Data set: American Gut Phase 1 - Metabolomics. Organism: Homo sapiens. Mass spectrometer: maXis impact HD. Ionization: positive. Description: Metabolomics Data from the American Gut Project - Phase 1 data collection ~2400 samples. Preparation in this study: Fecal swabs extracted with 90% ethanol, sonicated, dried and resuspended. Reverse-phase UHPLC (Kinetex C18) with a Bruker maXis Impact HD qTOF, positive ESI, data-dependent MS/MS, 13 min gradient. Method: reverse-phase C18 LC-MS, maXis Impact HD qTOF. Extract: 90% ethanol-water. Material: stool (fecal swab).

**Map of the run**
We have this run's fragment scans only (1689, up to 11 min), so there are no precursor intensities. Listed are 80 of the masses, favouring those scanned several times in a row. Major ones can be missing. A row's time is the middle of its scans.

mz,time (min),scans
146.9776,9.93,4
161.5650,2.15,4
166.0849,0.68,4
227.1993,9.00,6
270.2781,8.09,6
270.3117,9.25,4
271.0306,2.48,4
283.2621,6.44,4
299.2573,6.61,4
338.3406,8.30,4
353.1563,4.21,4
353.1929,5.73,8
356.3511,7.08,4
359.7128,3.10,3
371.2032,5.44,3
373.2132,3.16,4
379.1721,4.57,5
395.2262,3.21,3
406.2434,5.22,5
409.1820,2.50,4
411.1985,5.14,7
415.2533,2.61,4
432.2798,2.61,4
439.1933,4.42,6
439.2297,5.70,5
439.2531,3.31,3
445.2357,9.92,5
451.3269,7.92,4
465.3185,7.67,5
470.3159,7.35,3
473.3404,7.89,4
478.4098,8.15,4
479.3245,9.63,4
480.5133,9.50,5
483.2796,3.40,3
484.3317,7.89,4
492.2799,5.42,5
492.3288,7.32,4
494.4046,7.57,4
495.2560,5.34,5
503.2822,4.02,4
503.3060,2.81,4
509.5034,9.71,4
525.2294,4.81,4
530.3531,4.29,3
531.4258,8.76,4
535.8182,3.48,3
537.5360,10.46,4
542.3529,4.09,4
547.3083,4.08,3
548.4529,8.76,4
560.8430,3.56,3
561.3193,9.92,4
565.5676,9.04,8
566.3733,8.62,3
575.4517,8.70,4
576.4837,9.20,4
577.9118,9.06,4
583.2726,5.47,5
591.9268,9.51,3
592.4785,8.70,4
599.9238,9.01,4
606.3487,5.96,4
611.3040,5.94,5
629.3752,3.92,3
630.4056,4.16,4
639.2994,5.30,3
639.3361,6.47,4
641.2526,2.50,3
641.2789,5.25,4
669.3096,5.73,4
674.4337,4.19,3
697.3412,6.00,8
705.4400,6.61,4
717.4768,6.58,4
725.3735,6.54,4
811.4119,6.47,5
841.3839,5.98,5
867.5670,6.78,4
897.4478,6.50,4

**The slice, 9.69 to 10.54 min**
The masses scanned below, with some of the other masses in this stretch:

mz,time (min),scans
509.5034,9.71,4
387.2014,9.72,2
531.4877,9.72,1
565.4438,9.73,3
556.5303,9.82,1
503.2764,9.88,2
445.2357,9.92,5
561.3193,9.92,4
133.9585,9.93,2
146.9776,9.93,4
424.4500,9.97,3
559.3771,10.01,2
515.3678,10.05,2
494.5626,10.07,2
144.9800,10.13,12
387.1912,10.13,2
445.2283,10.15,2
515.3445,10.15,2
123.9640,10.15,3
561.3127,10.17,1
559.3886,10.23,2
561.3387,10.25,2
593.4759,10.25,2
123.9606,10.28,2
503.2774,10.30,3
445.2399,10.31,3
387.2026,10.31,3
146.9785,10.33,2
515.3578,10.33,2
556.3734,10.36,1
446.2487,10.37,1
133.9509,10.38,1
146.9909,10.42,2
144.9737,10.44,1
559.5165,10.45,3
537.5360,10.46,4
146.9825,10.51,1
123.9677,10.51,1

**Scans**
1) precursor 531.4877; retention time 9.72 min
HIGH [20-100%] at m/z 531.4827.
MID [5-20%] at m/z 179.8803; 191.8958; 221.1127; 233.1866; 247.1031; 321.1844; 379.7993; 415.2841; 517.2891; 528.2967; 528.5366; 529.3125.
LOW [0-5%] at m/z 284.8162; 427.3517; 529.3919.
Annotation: Tentative composition C32H64N2NaO2+. Another ion of the same compound would help confirm this.

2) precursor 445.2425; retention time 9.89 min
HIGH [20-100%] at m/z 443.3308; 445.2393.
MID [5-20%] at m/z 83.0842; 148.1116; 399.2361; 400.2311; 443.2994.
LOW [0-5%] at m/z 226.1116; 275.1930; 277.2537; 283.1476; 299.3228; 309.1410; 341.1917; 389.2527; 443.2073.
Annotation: Mass differences fit CH2O2 to 399.2361. Low-mass fragments fit 148.1116 C10H14N+.

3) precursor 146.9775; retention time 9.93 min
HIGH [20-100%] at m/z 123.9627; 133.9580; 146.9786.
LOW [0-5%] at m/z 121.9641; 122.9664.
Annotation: Reads as inorganic or metal-containing ion. Confidence 0.80.

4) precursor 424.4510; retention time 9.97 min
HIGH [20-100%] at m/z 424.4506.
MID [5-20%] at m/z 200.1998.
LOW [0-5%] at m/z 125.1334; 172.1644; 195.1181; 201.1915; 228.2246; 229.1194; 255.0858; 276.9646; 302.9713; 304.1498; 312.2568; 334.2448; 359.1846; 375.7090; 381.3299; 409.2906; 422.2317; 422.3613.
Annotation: Tentative composition C28H58NO+. This scan alone may not settle the call.

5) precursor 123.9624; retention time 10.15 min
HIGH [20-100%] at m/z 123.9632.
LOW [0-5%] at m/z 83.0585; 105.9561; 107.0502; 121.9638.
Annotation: Reads as inorganic or metal-containing ion. This scan alone may not settle the call. Confidence 0.72.

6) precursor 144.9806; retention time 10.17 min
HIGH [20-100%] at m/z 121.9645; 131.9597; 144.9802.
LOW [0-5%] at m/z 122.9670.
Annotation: Reads as inorganic or metal-containing ion. Confidence 0.80.

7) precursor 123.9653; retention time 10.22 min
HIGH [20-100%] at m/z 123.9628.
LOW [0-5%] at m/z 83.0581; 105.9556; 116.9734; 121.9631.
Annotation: Reads as inorganic or metal-containing ion. Confidence 0.80.

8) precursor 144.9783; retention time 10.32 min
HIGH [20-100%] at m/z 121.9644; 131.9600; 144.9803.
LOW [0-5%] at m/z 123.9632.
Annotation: Reads as inorganic or metal-containing ion. Confidence 0.80.

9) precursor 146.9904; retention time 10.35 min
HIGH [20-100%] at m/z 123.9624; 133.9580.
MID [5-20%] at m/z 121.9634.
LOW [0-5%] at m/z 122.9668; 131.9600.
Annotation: Reads as inorganic or metal-containing ion. Confidence 0.80.

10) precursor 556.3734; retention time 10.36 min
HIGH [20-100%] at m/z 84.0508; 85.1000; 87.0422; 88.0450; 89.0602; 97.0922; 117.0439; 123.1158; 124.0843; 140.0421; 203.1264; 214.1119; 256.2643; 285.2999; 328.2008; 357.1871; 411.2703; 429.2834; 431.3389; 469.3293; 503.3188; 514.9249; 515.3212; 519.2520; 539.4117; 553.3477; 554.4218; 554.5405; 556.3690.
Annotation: Low-mass fragments fit 123.1158 C9H15+, 117.0439 C7H5N2+, 89.0602 C4H9O2+, 85.1000 C6H13+.

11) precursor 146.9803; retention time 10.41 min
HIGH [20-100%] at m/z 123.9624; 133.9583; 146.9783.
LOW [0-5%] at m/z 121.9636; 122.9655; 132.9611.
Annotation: Reads as inorganic or metal-containing ion. Confidence 0.80.

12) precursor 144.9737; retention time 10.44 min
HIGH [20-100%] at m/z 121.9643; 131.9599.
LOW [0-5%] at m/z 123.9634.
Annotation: Reads as inorganic or metal-containing ion. Confidence 0.80.

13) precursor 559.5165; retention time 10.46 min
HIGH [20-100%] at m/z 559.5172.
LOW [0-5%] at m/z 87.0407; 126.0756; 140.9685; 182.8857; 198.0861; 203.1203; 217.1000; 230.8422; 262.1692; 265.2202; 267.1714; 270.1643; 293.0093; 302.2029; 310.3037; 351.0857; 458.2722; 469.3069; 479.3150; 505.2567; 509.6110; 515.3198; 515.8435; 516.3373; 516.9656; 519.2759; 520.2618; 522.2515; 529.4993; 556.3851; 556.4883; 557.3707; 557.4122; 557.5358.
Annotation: Ion formula C34H68N2NaO2+; adduct and structure open. Another ion of the same compound would help confirm this.

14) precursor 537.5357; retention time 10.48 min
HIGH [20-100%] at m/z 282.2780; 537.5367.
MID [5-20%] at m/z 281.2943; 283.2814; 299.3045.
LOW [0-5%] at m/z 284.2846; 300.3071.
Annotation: Tentatively N-[2-(hexadecanoylamino)ethyl]hexadecanamide, CCCCCCCCCCCCCCCC(=O)NCCNC(=O)CCCCCCCCCCCCCCC or a related isomer (C34H68N2O2, [M+H]+). Confidence 0.68. Likely class: Fatty Acyls.
Peak formulas, by exact mass:
  m/z 281.2943 C18H37N2+
  m/z 282.2780 C18H36NO+
  m/z 299.3045 C18H39N2O+
  m/z 537.5367 C34H69N2O2+ (precursor)

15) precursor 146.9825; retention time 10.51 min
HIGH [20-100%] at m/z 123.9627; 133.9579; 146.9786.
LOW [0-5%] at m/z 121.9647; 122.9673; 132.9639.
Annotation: Reads as inorganic or metal-containing ion. Confidence 0.80.

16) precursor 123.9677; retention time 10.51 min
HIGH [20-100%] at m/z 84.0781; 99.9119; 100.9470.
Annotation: Reads as inorganic or metal-containing ion. This scan alone may not settle the call. Confidence 0.62.

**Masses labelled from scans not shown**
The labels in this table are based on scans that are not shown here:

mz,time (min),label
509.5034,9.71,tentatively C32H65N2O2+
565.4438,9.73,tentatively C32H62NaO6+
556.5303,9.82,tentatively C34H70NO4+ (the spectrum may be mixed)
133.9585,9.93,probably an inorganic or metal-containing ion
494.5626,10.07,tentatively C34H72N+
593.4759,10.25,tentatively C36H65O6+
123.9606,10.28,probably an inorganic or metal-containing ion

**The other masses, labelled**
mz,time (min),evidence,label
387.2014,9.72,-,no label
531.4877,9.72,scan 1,tentatively C32H64N2NaO2+
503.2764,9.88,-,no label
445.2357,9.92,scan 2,no label
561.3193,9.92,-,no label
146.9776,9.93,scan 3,probably an inorganic or metal-containing ion
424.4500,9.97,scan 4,tentatively C28H58NO+
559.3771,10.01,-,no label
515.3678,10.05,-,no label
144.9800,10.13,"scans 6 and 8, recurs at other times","probably an inorganic or metal-containing ion (perhaps background, or a peak's tail)"
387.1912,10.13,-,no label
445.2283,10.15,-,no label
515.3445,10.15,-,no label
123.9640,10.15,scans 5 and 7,probably an inorganic or metal-containing ion
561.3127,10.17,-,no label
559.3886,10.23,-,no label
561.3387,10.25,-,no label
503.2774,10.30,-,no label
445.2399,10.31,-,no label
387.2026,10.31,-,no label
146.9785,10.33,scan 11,probably an inorganic or metal-containing ion
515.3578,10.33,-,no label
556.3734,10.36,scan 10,no label
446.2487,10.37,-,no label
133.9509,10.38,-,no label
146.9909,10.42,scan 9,probably an inorganic or metal-containing ion
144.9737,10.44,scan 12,probably an inorganic or metal-containing ion
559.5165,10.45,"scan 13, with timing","probably [M+Na]+ of the molecule that gives 537.5360 (tentatively N-[2-(hexadecanoylamino)ethyl]hexadecanamide or an isomer), usually a lab contaminant"
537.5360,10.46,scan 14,"tentatively N-[2-(hexadecanoylamino)ethyl]hexadecanamide or an isomer, C34H68N2O2 [M+H]+, usually a lab contaminant"
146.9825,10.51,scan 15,probably an inorganic or metal-containing ion
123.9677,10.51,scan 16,probably an inorganic or metal-containing ion

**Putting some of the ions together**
- At 10.46 min, 2 masses probably come from one molecule, tentatively N-[2-(hexadecanoylamino)ethyl]hexadecanamide or an isomer (C34H68N2O2), usually a lab contaminant: 537.5360 [M+H]+ and 559.5165 [M+Na]+.